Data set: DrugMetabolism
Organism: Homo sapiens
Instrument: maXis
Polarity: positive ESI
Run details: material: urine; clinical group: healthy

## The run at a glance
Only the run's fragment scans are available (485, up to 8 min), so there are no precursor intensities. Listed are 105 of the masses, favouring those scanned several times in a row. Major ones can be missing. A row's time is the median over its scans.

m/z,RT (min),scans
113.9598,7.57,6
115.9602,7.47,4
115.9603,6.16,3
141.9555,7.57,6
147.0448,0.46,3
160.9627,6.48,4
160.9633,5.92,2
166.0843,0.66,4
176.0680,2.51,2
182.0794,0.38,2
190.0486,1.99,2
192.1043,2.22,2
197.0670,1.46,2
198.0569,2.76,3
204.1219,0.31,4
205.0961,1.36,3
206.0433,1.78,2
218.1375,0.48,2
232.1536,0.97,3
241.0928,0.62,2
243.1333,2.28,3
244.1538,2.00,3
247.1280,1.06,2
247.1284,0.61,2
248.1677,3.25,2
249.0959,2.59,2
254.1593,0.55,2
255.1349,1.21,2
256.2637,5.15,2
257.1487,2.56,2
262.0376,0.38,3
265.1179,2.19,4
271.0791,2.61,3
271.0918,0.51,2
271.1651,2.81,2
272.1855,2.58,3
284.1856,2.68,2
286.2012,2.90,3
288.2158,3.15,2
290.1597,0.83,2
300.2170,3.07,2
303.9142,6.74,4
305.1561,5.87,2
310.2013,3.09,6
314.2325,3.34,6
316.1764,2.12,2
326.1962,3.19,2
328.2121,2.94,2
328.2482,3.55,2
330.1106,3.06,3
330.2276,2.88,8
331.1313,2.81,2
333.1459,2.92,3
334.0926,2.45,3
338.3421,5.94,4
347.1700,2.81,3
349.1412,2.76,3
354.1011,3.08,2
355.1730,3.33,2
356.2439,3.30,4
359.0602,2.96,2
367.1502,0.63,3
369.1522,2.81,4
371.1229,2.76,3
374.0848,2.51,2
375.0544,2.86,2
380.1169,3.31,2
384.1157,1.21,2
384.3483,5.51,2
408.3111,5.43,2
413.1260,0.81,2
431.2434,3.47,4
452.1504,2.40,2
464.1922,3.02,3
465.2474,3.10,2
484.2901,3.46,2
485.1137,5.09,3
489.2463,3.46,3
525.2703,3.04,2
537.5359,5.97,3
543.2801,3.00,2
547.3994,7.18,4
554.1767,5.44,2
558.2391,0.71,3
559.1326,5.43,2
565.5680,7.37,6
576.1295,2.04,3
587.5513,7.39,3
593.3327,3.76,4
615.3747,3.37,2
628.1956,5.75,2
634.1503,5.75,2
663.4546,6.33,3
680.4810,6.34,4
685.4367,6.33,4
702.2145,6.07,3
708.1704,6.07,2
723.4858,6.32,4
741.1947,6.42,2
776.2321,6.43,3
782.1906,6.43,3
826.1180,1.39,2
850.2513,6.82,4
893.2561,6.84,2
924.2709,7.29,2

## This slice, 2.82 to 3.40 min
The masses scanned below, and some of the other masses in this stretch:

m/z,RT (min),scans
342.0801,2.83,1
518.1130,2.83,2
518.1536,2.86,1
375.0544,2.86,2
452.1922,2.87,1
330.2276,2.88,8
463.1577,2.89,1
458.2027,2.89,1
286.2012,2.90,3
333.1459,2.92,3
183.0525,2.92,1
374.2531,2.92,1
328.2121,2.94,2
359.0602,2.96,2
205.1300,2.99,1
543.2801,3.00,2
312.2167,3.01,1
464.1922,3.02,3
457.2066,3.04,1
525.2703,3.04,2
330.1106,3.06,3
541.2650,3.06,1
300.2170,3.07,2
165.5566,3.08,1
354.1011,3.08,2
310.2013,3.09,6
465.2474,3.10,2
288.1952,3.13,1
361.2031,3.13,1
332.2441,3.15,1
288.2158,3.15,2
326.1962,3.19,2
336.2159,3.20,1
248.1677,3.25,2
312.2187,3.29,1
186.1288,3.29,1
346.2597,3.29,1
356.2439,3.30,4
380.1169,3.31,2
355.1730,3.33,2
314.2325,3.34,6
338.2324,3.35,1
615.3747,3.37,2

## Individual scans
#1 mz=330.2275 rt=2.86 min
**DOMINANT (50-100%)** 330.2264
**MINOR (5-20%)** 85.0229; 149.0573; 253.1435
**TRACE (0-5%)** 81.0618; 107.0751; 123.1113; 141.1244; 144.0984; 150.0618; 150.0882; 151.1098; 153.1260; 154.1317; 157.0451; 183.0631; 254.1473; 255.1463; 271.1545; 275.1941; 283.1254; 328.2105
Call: Best ion formula, uncertain: C17H32NO5+.

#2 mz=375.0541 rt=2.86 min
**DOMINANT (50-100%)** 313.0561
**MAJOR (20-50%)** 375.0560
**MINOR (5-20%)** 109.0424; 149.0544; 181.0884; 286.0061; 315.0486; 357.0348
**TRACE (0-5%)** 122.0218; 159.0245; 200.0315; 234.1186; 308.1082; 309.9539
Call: Best ion formula, uncertain: C18H13ClFN2O4+.

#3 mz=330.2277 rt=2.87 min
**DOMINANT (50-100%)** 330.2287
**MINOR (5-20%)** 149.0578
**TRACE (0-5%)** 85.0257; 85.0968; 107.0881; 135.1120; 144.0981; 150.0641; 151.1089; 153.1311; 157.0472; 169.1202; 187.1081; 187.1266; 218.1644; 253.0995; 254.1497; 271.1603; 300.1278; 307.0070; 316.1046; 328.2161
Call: Composition C17H32NO5+; not identified further. A better scan would help confirm this.

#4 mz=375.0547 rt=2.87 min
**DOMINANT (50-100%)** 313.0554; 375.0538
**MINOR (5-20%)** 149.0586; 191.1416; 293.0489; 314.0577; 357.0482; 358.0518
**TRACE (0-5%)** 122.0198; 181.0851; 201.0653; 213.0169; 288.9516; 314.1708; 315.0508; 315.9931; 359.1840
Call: Ion C18H13ClFN2O4+, likely [M+H]+ of C18H12ClFN2O4; structure open. A better scan would help confirm this. Estimated probability 0.82.
Assigned peaks:
  m/z 375.0538 precursor
  m/z 313.0554 C17H11ClFN2O+
Ranked candidates for C18H12ClFN2O4 [M+H]+:
  O=C(c1ccccc1F)c1cc(Cl)ccc1-n1c(C(=O)O)cnc1CO (in silico), p=0.11
  O=C(O)C(C(=O)O)C1=Nc2ccc(Cl)cc2C(c2ccccc2F)=NC1, p=0.03
  none of these, p=0.86

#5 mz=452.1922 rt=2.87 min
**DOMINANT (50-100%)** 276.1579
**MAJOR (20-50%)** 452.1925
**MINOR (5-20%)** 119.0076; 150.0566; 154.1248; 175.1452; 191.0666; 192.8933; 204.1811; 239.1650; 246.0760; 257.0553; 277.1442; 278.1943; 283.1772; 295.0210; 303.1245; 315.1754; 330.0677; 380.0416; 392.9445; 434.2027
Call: Best ion formula, uncertain: C22H30NO9+. A better scan would help confirm this. Estimated probability 0.71.
Assigned peaks:
  m/z 452.1925 precursor
  m/z 315.1754 C16H27O6+
  m/z 277.1442 C16H21O4+
  m/z 276.1579 C16H22NO3+
  m/z 246.0760 C13H12NO4+
  m/z 239.1650 C14H23O3+

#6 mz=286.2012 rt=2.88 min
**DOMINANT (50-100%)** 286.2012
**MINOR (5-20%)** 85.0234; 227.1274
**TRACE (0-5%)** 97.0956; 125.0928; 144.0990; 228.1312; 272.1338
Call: Composition C15H28NO4+; not identified further.

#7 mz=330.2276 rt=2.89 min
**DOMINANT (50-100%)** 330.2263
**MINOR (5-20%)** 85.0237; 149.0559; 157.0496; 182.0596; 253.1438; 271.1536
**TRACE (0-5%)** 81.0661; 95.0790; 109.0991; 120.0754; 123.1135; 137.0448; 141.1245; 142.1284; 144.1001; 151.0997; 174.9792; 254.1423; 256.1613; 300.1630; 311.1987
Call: Composition C17H32NO5+; not identified further. A better scan would help confirm this.

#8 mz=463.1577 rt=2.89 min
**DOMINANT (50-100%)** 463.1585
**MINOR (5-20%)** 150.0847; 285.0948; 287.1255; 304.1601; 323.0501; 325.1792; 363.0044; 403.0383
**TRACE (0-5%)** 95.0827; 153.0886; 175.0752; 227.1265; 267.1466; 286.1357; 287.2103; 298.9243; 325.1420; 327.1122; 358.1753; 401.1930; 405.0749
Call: Best ion formula, uncertain: C21H28NaO10+. A better scan would help confirm this.

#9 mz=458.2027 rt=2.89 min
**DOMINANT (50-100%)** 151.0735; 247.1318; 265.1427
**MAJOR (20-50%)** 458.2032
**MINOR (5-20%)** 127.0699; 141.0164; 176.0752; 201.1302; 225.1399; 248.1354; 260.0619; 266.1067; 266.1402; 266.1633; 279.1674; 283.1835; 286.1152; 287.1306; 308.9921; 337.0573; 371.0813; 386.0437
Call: Best ion formula, uncertain: C21H32NO10+. Estimated probability 0.52.
Assigned peaks:
  m/z 458.2032 precursor
  m/z 287.1306 C10H23O9+
  m/z 266.1402 C14H20NO4+
  m/z 265.1427 C15H21O4+
  m/z 260.0619 C6H14NO10+
  m/z 247.1318 C15H19O3+
  m/z 151.0735 C9H11O2+
  m/z 141.0164 C6H5O4+
Ranked candidates for C21H28O10 [M+NH4]+:
  gamma-CEHC glucuronide, Cc1c(OC2OC(C(=O)O)C(O)C(O)C2O)cc2c(c1C)OC(C)(CCC(=O)O)CC2, p=0.15
  none of these, p=0.85

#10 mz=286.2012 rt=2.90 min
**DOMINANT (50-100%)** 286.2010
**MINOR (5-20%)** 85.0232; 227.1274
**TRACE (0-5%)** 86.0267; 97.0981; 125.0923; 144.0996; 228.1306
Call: Composition C15H28NO4+; not identified further. A better scan would help confirm this.

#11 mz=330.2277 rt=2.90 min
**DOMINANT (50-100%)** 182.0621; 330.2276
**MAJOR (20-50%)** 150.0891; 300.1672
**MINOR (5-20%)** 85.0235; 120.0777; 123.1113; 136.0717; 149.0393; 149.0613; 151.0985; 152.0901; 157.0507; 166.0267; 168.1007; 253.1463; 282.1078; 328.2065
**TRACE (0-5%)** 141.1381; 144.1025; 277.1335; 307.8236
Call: Composition C17H32NO5+; not identified further. A better scan would help confirm this. Some main peaks are unassigned, so the spectrum may be mixed.

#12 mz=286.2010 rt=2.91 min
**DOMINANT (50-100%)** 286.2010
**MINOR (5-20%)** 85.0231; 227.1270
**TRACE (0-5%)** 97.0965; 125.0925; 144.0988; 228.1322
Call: Composition C15H28NO4+; not identified further.

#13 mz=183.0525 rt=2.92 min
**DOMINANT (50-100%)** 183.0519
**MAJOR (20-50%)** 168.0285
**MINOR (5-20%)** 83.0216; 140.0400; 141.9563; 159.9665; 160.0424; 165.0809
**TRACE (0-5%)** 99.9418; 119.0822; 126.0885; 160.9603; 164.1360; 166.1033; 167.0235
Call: Likely inorganic or metal-containing ion. A better scan would help confirm this. Estimated probability 0.78.

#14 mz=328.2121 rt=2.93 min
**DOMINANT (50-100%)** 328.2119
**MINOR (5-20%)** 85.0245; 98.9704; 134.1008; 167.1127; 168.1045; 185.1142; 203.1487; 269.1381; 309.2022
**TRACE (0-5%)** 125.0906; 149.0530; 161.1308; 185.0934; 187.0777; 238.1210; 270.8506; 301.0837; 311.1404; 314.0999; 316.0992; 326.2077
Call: Best ion formula, uncertain: C17H30NO5+. A better scan would help confirm this.

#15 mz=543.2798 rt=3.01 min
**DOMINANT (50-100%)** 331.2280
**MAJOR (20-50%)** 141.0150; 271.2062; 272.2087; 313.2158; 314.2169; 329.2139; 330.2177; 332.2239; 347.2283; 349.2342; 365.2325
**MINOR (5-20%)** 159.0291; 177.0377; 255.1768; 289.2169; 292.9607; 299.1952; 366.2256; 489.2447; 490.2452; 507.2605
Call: Ion C27H43O11+, likely [M+H]+ of C27H42O11; structure open. Estimated probability 0.82.
Assigned peaks:
  m/z 507.2605 C27H39O9+
  m/z 489.2447 C27H37O8+
  m/z 365.2325 C21H33O5+
  m/z 349.2342 C21H33O4+
  m/z 331.2280 C21H31O3+
  m/z 313.2158 C21H29O2+
  m/z 289.2169 C19H29O2+
  m/z 271.2062 C19H27O+
  m/z 177.0377 C6H9O6+
  m/z 159.0291 C6H7O5+
Ranked candidates for C27H42O11 [M+H]+:
  CC12CCC(OC3OC(C(=O)O)C(O)C(O)C3O)CC1CCC1C2C(=O)CC2(C)C1CCC2(O)C(O)CO, p=0.15
  Cortolone-3-glucuronide, CC12CC(OC3OC(C(=O)O)C(O)C(O)C3O)CCC1CCC1C2C(=O)CC2(C)C1CCC2(O)C(O)CO, p=0.10
  CC12CCC(O)CC1CCC1C2C(O)CC2(C)C1CCC2(O)C(=O)COC1OC(C(=O)O)C(O)C(O)C1O, p=0.04
  none of these, p=0.71

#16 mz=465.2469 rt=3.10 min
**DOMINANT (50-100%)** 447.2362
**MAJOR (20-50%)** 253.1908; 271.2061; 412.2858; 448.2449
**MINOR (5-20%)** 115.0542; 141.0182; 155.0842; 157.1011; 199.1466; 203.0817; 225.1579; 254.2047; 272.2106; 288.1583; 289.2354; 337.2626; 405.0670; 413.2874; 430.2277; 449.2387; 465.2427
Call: Best ion formula, uncertain: C25H37O8+. Estimated probability 0.52.
Assigned peaks:
  m/z 465.2427 precursor
  m/z 447.2362 C25H35O7+
  m/z 271.2061 C19H27O+
  m/z 199.1466 C15H19+
  m/z 157.1011 C12H13+
  m/z 155.0842 C12H11+
  m/z 141.0182 C6H5O4+
  m/z 115.0542 C9H7+

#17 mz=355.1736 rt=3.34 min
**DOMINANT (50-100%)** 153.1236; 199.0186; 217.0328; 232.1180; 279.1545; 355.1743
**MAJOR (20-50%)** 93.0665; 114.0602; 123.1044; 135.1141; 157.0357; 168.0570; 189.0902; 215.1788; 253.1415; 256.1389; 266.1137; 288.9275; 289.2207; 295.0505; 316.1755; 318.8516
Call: Composition C16H28NaO7+; not identified further. A better scan would help confirm this.

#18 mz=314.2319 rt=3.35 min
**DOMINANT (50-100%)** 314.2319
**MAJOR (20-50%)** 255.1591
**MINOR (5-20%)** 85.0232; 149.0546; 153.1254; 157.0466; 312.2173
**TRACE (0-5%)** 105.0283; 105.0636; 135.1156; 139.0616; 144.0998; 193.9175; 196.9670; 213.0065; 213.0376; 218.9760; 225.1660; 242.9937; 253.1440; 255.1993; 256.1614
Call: Best ion formula, uncertain: C17H32NO4+. A better scan would help confirm this.

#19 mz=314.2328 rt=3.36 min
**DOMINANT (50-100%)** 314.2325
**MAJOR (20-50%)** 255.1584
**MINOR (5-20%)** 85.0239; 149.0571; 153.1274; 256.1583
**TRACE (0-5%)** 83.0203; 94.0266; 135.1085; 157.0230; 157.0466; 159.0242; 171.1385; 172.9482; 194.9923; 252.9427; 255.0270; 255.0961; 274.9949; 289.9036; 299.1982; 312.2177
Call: Best ion formula, uncertain: C17H32NO4+. Estimated probability 0.89. Likely class: Fatty Acyls. A better scan would help confirm this.
Assigned peaks:
  m/z 314.2325 precursor
  m/z 255.1584 C14H23O4+
  m/z 171.1385 C10H19O2+
  m/z 153.1274 C10H17O+
  m/z 94.0266 C5H4NO+

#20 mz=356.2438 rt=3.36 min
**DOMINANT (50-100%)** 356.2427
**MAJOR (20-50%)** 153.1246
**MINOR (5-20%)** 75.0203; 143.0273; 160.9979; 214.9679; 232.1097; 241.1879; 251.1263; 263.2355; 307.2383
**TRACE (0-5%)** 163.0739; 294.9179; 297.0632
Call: Best ion formula, uncertain: C19H34NO5+. A better scan would help confirm this.

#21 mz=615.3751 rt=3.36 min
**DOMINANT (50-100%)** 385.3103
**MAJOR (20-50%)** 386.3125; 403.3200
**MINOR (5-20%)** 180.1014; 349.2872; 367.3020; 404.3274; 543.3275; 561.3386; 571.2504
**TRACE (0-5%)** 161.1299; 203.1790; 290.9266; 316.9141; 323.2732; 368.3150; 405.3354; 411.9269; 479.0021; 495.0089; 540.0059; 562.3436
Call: Ion C32H55O11+, likely [M+H]+ of C32H54O11; structure open. Estimated probability 0.81. Likely class: Steroids and steroid derivatives.
Assigned peaks:
  m/z 561.3386 C32H49O8+
  m/z 543.3275 C32H47O7+
  m/z 405.3354 C26H45O3+
  m/z 403.3200 C26H43O3+
  m/z 385.3103 C26H41O2+
  m/z 323.2732 C24H35+
  m/z 203.1790 C15H23+

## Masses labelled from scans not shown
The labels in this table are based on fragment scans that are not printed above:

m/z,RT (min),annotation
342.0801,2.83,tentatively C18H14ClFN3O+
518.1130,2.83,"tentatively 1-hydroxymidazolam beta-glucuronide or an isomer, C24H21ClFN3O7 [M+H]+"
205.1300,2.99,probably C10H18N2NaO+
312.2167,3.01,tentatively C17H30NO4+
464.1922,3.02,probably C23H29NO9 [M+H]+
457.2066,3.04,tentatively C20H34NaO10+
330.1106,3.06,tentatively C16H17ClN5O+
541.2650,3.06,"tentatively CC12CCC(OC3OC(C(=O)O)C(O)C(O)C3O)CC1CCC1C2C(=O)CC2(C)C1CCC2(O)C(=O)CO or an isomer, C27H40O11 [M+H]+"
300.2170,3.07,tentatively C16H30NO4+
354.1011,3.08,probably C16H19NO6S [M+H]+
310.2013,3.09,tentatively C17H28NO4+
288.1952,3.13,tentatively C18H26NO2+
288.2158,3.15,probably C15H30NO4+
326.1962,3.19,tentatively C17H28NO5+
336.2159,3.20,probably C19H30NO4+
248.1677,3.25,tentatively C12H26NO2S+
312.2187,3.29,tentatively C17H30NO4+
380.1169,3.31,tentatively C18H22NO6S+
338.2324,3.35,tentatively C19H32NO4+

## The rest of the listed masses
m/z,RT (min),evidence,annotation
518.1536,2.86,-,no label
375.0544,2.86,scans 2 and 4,probably C18H12ClFN2O4 [M+H]+
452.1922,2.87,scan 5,tentatively C22H30NO9+
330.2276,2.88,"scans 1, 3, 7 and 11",tentatively C17H32NO5+
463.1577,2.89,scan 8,tentatively C21H28NaO10+
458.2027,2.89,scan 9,tentatively C21H32NO10+
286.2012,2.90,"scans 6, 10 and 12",probably C15H28NO4+
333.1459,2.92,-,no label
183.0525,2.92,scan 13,probably an inorganic or metal-containing ion
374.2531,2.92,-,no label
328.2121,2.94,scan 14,tentatively C17H30NO5+
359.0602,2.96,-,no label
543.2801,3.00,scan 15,probably C27H42O11 [M+H]+
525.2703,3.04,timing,probably [M+H-H2O]+ of the molecule that gives 543.2801 (C27H42O11)
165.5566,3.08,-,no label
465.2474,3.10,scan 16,tentatively C25H37O8+
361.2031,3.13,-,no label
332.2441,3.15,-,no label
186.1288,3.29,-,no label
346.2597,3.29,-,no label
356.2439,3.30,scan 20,tentatively C19H34NO5+
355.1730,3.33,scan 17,probably C16H28NaO7+
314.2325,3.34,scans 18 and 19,tentatively C17H32NO4+
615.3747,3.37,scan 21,probably C32H54O11 [M+H]+

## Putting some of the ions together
- At 3.00 min, 2 masses probably come from one molecule, C27H42O11: 543.2801 [M+H]+ and 525.2703 [M+H-H2O]+.